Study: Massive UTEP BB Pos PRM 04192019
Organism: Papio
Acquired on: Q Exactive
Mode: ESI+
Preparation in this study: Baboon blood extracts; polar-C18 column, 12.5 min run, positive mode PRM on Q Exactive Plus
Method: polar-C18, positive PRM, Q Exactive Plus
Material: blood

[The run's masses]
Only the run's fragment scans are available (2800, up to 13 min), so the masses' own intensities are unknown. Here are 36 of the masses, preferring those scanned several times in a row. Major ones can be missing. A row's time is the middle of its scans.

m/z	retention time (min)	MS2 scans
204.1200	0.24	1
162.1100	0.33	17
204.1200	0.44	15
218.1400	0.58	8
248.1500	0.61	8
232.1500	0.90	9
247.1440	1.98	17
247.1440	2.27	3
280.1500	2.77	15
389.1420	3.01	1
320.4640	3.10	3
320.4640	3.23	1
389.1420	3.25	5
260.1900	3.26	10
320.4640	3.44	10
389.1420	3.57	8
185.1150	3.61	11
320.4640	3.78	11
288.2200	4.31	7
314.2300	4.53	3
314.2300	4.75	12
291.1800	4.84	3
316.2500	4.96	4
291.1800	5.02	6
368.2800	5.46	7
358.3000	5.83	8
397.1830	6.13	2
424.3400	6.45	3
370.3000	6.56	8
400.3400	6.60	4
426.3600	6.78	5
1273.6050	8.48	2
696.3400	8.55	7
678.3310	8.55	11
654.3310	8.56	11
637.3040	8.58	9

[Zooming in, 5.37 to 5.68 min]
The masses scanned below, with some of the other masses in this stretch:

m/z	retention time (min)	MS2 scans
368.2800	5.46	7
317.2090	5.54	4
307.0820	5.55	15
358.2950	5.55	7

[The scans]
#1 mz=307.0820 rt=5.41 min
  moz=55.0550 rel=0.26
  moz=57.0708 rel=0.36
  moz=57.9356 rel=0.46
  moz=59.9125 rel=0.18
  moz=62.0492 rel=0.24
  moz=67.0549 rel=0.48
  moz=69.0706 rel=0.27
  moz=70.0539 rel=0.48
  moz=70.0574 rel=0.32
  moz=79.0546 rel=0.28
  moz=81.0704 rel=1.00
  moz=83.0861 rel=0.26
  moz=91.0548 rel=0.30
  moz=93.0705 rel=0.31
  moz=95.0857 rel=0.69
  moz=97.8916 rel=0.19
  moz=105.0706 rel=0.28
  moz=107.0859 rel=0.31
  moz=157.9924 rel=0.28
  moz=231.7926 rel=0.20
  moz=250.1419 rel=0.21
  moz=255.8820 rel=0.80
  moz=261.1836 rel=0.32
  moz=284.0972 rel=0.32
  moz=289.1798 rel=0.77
Best ion formula, uncertain: C16H11N4O3+. The call may need more than this one scan.

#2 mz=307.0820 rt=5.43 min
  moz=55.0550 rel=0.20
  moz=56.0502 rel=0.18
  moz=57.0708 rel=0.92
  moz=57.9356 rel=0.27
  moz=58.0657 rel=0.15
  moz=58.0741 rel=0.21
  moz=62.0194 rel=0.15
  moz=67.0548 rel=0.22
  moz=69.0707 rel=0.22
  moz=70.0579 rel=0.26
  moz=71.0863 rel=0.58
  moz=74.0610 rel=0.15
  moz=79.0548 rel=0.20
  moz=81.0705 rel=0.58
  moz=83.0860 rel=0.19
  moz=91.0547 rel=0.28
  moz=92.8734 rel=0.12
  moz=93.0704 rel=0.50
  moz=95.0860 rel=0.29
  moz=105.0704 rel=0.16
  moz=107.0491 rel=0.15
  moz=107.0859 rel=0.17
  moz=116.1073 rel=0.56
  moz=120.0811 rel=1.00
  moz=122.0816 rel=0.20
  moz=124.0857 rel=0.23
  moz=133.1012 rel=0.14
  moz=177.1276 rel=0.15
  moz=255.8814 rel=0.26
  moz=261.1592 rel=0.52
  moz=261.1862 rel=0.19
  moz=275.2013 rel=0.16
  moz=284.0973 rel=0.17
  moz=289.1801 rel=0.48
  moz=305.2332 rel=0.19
Fragments with one fitting formula: 122.0816 C4H12NO3+, 120.0811 C8H10N+, 107.0859 C8H11+, 105.0704 C8H9+, 95.0860 C7H11+, 93.0704 C7H9+, 91.0547 C7H7+, 83.0860 C6H11+, 81.0705 C6H9+, 79.0548 C6H7+, 74.0610 C3H8NO+, 71.0863 C5H11+, 69.0707 C5H9+, 67.0548 C5H7+, 58.0657 C3H8N+, 57.0708 C4H9+, 56.0502 C3H6N+, 55.0550 C4H7+. Often a marker: 120.0811 (phenylalanine immonium), 91.0547 (benzyl or tropylium); isomers are possible.

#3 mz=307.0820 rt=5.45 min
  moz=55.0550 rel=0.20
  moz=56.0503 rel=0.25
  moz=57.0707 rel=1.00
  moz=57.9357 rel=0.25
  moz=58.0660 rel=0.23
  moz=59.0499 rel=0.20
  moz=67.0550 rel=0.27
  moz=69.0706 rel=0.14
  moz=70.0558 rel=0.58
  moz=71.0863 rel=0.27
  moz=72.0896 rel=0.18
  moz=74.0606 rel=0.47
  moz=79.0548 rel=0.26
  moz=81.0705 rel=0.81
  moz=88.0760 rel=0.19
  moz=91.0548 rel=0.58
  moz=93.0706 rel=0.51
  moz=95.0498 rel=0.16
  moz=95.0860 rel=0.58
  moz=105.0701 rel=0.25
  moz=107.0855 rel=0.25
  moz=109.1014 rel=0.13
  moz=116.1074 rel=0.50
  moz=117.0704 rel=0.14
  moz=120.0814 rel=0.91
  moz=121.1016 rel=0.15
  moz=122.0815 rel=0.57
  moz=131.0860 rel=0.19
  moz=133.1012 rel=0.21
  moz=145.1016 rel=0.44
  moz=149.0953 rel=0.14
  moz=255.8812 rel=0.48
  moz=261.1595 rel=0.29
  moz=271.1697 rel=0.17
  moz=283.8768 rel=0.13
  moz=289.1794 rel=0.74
Fragments with one fitting formula: 145.1016 C11H13+, 131.0860 C10H11+, 122.0815 C4H12NO3+, 121.1016 C9H13+, 120.0814 C8H10N+, 117.0704 C9H9+, 109.1014 C8H13+, 105.0701 C8H9+, 95.0860 C7H11+, 93.0706 C7H9+, 91.0548 C7H7+, 88.0760 C4H10NO+, 81.0705 C6H9+, 79.0548 C6H7+, 74.0606 C3H8NO+, 71.0863 C5H11+, 69.0706 C5H9+, 67.0550 C5H7+, 59.0499 C3H7O+, 58.0660 C3H8N+, 57.0707 C4H9+, 56.0503 C3H6N+, 55.0550 C4H7+. Often a marker: 120.0814 (phenylalanine immonium), 91.0548 (benzyl or tropylium); isomers are possible.

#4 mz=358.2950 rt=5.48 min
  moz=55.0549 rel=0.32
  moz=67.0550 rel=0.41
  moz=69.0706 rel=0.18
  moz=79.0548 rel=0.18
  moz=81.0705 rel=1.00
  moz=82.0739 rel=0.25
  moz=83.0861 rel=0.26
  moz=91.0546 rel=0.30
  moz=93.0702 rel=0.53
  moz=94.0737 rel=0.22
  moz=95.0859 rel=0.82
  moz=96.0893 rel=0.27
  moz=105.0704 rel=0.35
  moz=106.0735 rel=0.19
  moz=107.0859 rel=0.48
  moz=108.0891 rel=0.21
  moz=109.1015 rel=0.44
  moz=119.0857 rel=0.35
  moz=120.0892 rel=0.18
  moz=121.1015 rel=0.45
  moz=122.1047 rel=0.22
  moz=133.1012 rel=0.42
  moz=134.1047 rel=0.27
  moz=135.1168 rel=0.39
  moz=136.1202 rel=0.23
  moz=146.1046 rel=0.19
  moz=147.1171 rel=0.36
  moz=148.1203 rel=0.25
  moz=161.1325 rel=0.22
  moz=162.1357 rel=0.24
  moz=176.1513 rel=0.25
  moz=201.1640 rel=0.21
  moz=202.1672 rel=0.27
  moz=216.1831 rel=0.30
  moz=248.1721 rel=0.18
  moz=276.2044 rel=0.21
Best ion formula, uncertain: C20H40NO4+. This scan alone may not settle the call. Estimated probability 0.74.
Peak formulas, by exact mass: 55.0549 C4H7+ | 67.0550 C5H7+ | 69.0706 C5H9+ | 79.0548 C6H7+ | 81.0705 C6H9+ | 83.0861 C6H11+ | 91.0546 C7H7+ | 93.0702 C7H9+ | 95.0859 C7H11+ | 105.0704 C8H9+ | 107.0859 C8H11+ | 109.1015 C8H13+ | 119.0857 C9H11+ | 121.1015 C9H13+ | 133.1012 C10H13+ | 135.1168 C10H15+ | 147.1171 C11H15+ | 161.1325 C12H17+

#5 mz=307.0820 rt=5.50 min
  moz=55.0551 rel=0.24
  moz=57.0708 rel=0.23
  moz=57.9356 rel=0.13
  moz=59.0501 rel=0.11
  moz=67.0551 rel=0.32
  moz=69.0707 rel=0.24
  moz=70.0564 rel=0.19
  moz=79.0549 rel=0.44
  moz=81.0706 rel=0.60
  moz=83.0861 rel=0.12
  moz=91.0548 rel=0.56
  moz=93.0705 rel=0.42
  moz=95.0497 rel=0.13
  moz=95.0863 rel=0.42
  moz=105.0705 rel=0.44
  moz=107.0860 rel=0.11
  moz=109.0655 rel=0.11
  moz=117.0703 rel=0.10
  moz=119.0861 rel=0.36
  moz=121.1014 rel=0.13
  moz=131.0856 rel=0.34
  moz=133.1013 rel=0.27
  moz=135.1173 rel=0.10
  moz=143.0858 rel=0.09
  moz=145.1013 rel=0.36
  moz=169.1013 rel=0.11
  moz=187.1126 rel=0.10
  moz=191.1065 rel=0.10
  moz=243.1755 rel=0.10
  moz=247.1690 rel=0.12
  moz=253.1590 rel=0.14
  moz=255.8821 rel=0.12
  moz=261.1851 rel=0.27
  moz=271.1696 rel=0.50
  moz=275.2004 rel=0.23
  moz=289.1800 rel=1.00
Best ion formula, uncertain: C15H15O7+. The call may need more than this one scan. Estimated probability 0.54.
Peak formulas, by exact mass: 55.0551 C4H7+ | 57.0708 C4H9+ | 59.0501 C3H7O+ | 67.0551 C5H7+ | 69.0707 C5H9+ | 79.0549 C6H7+ | 81.0706 C6H9+ | 91.0548 C7H7+ | 93.0705 C7H9+ | 95.0497 C6H7O+ | 95.0863 C7H11+ | 105.0705 C8H9+ | 107.0860 C8H11+ | 109.0655 C7H9O+ | 117.0703 C9H9+ | 119.0861 C9H11+ | 131.0856 C10H11+ | 143.0858 C11H11+ | 145.1013 C11H13+ | 191.1065 C12H15O2+

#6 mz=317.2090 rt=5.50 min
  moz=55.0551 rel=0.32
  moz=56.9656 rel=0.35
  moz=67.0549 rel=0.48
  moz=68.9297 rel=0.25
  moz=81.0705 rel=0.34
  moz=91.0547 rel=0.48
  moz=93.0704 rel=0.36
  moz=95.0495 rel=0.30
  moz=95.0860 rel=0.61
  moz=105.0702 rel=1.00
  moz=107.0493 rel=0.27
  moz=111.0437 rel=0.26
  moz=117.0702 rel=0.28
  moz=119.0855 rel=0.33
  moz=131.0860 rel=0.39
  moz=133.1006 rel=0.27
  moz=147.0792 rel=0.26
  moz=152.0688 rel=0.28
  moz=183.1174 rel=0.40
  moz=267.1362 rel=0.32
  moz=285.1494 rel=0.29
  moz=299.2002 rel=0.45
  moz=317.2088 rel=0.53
C20H29O3+; most likely C20H28O3 as [M+H]+. No structure assigned. Estimated probability 0.79.
Peak formulas, by exact mass: 55.0551 C4H7+ | 67.0549 C5H7+ | 81.0705 C6H9+ | 91.0547 C7H7+ | 93.0704 C7H9+ | 95.0495 C6H7O+ | 95.0860 C7H11+ | 105.0702 C8H9+ | 107.0493 C7H7O+ | 111.0437 C6H7O2+ | 117.0702 C9H9+ | 119.0855 C9H11+ | 131.0860 C10H11+ | 133.1006 C10H13+ | 183.1174 C14H15+ | 299.2002 C20H27O2+ | 317.2088 C20H29O3+ (precursor)

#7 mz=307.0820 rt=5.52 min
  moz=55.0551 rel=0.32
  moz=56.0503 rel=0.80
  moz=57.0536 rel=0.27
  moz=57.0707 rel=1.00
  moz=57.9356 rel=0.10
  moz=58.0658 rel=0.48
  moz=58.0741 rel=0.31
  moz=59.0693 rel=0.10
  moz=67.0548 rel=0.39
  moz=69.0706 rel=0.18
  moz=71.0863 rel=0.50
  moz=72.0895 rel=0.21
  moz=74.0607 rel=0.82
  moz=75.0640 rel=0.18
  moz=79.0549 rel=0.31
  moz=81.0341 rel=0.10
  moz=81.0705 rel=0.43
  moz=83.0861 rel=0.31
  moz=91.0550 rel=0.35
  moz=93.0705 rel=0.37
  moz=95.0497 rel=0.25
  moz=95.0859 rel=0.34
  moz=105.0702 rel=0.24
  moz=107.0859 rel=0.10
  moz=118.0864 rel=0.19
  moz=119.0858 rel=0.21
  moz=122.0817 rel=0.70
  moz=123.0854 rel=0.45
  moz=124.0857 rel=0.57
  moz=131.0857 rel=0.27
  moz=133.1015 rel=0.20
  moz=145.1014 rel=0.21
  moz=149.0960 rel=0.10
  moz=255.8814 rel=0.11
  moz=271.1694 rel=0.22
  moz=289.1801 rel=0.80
Fragments with one fitting formula: 145.1014 C11H13+, 133.1015 C10H13+, 131.0857 C10H11+, 122.0817 C4H12NO3+, 119.0858 C9H11+, 118.0864 C5H12NO2+, 107.0859 C8H11+, 105.0702 C8H9+, 95.0859 C7H11+, 93.0705 C7H9+, 91.0550 C7H7+, 83.0861 C6H11+, 81.0705 C6H9+, 79.0549 C6H7+, 74.0607 C3H8NO+, 71.0863 C5H11+, 69.0706 C5H9+, 67.0548 C5H7+, 58.0658 C3H8N+, 57.0707 C4H9+, 56.0503 C3H6N+, 55.0551 C4H7+. Often a marker: 91.0550 (benzyl or tropylium); isomers are possible.

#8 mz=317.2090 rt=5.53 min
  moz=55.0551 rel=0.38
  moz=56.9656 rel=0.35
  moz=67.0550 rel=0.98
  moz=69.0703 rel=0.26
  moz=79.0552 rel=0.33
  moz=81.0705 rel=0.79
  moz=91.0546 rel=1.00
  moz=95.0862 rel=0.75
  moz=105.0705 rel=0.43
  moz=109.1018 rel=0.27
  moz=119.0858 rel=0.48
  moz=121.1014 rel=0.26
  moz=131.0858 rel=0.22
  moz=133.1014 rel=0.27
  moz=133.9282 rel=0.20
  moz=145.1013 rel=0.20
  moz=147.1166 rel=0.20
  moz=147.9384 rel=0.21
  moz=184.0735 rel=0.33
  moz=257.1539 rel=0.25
Fragments with one fitting formula: 145.1013 C11H13+, 133.1014 C10H13+, 131.0858 C10H11+, 121.1014 C9H13+, 119.0858 C9H11+, 109.1018 C8H13+, 105.0705 C8H9+, 95.0862 C7H11+, 91.0546 C7H7+, 81.0705 C6H9+, 79.0552 C6H7+, 69.0703 C5H9+, 67.0550 C5H7+, 55.0551 C4H7+. Often a marker: 91.0546 (benzyl or tropylium); isomers are possible. Ranked ion formulas (unconfirmed): C20H29O3+, score 0.21; C18H30NaO3+, score 0.16.

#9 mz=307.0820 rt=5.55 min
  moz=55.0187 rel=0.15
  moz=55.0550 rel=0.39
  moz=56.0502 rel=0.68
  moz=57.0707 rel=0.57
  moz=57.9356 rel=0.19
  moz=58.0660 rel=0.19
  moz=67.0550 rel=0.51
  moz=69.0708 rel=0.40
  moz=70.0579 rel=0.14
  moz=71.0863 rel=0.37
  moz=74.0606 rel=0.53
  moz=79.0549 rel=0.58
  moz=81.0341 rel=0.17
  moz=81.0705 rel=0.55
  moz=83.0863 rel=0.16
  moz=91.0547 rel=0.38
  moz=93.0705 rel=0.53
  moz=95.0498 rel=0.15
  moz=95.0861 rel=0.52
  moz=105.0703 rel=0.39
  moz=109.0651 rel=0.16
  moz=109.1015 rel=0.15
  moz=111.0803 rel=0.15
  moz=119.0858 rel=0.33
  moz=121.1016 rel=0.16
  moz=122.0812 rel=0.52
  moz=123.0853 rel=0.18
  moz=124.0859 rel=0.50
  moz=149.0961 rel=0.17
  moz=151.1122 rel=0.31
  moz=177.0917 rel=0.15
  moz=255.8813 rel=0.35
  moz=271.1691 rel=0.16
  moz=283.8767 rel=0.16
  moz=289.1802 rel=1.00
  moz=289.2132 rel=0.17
Fragments with one fitting formula: 122.0812 C4H12NO3+, 121.1016 C9H13+, 119.0858 C9H11+, 109.1015 C8H13+, 105.0703 C8H9+, 95.0861 C7H11+, 93.0705 C7H9+, 91.0547 C7H7+, 83.0863 C6H11+, 81.0705 C6H9+, 79.0549 C6H7+, 74.0606 C3H8NO+, 71.0863 C5H11+, 69.0708 C5H9+, 67.0550 C5H7+, 58.0660 C3H8N+, 57.0707 C4H9+, 56.0502 C3H6N+, 55.0550 C4H7+, 55.0187 C3H3O+. Often a marker: 91.0547 (benzyl or tropylium); isomers are possible.

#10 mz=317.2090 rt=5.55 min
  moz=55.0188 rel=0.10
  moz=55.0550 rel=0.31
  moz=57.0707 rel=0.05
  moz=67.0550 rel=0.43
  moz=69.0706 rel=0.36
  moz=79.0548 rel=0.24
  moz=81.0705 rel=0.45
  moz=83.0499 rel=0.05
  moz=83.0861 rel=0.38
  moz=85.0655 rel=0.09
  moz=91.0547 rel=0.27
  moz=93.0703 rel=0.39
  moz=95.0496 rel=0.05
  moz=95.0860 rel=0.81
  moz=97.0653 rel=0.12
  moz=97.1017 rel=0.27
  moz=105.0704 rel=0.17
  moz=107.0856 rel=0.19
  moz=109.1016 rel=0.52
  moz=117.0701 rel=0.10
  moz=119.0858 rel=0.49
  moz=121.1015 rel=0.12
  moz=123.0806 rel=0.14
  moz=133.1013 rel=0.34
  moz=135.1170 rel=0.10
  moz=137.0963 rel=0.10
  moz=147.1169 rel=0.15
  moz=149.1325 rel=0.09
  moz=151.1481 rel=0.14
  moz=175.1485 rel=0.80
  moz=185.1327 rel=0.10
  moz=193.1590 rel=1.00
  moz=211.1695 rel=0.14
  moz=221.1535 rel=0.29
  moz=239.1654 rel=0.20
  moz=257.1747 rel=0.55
C20H29O3+; most likely C20H28O3 as [M+H]+. No structure assigned. This scan alone may not settle the call. Estimated probability 0.75.
Peak formulas, by exact mass: 55.0188 C3H3O+ | 55.0550 C4H7+ | 57.0707 C4H9+ | 67.0550 C5H7+ | 69.0706 C5H9+ | 79.0548 C6H7+ | 81.0705 C6H9+ | 83.0499 C5H7O+ | 83.0861 C6H11+ | 85.0655 C5H9O+ | 91.0547 C7H7+ | 93.0703 C7H9+ | 95.0496 C6H7O+ | 95.0860 C7H11+ | 97.0653 C6H9O+ | 97.1017 C7H13+ | 105.0704 C8H9+ | 107.0856 C8H11+ | 109.1016 C8H13+ | 117.0701 C9H9+ | 119.0858 C9H11+ | 121.1015 C9H13+ | 123.0806 C8H11O+ | 133.1013 C10H13+ | 135.1170 C10H15+ | 137.0963 C9H13O+ | 147.1169 C11H15+ | 149.1325 C11H17+ | 151.1481 C11H19+ | 175.1485 C13H19+ | 185.1327 C14H17+ | 193.1590 C13H21O+ | 211.1695 C13H23O2+ | 221.1535 C14H21O2+ | 239.1654 C14H23O3+

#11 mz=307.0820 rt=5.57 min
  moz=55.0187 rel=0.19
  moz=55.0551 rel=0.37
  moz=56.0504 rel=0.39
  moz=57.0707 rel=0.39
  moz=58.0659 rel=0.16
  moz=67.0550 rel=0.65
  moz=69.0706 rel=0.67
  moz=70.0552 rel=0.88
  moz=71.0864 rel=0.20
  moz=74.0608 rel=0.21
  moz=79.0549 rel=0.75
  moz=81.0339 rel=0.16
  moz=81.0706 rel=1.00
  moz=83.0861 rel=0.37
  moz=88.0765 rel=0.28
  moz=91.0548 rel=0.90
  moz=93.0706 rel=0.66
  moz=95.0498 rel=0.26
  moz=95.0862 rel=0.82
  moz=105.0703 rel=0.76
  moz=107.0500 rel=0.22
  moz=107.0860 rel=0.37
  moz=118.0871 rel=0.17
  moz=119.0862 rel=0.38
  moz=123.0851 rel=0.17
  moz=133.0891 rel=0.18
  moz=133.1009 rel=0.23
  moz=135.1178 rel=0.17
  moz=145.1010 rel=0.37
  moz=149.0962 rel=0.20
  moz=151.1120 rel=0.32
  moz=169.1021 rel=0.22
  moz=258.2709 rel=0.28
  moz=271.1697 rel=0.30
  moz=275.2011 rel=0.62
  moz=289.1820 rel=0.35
Best ion formula, uncertain: C15H15O7+. The call may need more than this one scan. Estimated probability 0.63.
Peak formulas, by exact mass: 55.0187 C3H3O+ | 55.0551 C4H7+ | 57.0707 C4H9+ | 67.0550 C5H7+ | 69.0706 C5H9+ | 79.0549 C6H7+ | 81.0339 C5H5O+ | 81.0706 C6H9+ | 91.0548 C7H7+ | 93.0706 C7H9+ | 95.0498 C6H7O+ | 95.0862 C7H11+ | 105.0703 C8H9+ | 107.0500 C7H7O+ | 107.0860 C8H11+ | 119.0862 C9H11+ | 145.1010 C11H13+

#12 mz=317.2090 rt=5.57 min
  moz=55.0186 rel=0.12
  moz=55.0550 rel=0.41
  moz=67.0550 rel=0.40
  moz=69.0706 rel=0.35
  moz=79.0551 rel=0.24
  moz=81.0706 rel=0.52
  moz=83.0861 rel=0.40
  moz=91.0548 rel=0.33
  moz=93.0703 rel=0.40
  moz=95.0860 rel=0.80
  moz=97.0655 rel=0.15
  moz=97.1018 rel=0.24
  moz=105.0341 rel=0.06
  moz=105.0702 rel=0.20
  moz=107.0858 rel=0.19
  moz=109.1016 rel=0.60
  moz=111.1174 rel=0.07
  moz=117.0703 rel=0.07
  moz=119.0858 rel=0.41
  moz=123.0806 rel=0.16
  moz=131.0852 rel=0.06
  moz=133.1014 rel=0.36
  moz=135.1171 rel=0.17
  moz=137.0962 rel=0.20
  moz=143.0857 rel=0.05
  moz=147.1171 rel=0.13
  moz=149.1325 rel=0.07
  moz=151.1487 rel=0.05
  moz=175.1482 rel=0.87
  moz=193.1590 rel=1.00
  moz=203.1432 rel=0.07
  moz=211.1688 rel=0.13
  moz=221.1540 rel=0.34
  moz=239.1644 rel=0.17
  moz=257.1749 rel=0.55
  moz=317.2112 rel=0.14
C20H29O3+; most likely C20H28O3 as [M+H]+. No structure assigned. This scan alone may not settle the call. Estimated probability 0.75.
Peak formulas, by exact mass: 55.0186 C3H3O+ | 55.0550 C4H7+ | 67.0550 C5H7+ | 69.0706 C5H9+ | 79.0551 C6H7+ | 81.0706 C6H9+ | 83.0861 C6H11+ | 91.0548 C7H7+ | 93.0703 C7H9+ | 95.0860 C7H11+ | 97.0655 C6H9O+ | 97.1018 C7H13+ | 105.0341 C7H5O+ | 105.0702 C8H9+ | 107.0858 C8H11+ | 109.1016 C8H13+ | 111.1174 C8H15+ | 117.0703 C9H9+ | 119.0858 C9H11+ | 123.0806 C8H11O+ | 131.0852 C10H11+ | 133.1014 C10H13+ | 135.1171 C10H15+ | 137.0962 C9H13O+ | 143.0857 C11H11+ | 147.1171 C11H15+ | 149.1325 C11H17+ | 151.1487 C11H19+ | 175.1482 C13H19+ | 193.1590 C13H21O+ | 203.1432 C14H19O+ | 211.1688 C13H23O2+ | 221.1540 C14H21O2+ | 239.1644 C14H23O3+ | 317.2112 C20H29O3+ (precursor)

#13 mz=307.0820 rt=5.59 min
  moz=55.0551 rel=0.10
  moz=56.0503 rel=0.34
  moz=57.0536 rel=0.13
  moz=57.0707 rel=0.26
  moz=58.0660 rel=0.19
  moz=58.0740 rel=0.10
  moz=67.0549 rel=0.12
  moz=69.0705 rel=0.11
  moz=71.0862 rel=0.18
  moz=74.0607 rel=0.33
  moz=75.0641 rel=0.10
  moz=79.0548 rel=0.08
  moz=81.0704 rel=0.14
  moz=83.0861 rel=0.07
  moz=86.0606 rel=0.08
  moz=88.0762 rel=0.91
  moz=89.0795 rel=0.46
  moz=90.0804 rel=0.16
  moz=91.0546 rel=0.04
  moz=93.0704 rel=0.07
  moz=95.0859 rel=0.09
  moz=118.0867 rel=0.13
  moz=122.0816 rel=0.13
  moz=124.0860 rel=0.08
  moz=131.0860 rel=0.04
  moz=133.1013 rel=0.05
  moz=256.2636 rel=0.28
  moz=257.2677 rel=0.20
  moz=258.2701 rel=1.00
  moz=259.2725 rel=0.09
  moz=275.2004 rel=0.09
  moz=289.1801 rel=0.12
Best ion formula, uncertain: C16H11N4O3+. The call may need more than this one scan.

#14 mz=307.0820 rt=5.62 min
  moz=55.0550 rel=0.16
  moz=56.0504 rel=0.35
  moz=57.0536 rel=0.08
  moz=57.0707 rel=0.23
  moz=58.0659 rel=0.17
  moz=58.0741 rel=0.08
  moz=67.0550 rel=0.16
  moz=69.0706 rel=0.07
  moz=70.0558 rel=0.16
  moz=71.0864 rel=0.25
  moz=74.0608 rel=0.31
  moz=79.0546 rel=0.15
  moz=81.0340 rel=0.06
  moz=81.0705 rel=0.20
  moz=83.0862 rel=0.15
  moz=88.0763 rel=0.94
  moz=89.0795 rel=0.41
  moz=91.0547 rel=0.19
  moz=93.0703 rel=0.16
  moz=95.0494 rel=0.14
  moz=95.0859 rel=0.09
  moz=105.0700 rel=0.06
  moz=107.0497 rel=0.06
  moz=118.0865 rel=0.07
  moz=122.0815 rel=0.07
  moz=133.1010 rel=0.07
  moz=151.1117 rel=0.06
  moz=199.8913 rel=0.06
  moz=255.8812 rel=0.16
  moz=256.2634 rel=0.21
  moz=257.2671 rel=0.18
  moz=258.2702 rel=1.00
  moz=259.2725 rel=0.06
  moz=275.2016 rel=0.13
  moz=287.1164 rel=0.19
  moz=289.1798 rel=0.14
Best ion formula, uncertain: C16H11N4O3+. The call may need more than this one scan.

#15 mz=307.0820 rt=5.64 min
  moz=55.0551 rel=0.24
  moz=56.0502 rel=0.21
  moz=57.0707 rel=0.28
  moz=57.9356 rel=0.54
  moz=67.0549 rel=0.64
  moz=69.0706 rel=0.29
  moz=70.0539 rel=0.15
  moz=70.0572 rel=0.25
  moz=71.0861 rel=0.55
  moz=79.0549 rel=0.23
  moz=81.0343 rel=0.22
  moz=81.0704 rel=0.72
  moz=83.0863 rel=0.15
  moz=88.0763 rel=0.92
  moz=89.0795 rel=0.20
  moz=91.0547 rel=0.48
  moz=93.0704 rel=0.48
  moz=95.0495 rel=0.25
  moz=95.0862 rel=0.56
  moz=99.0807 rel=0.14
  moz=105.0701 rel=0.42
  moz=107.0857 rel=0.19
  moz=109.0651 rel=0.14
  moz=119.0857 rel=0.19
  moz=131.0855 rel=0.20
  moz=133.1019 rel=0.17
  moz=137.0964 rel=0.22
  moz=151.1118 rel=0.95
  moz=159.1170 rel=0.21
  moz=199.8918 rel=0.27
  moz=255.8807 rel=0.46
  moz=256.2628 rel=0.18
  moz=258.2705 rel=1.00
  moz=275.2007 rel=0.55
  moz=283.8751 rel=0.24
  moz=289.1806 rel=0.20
Best ion formula, uncertain: C15H15O7+. The call may need more than this one scan.

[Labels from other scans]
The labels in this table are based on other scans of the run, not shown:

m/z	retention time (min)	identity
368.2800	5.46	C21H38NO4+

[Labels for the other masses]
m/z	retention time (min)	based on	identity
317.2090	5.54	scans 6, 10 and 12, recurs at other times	probably C20H28O3 [M+H]+ (perhaps background, or a peak's tail)
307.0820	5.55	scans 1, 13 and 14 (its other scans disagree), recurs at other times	tentatively C16H11N4O3+ (perhaps background, or a peak's tail)
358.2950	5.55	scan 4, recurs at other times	tentatively C20H40NO4+ (perhaps background, or a peak's tail)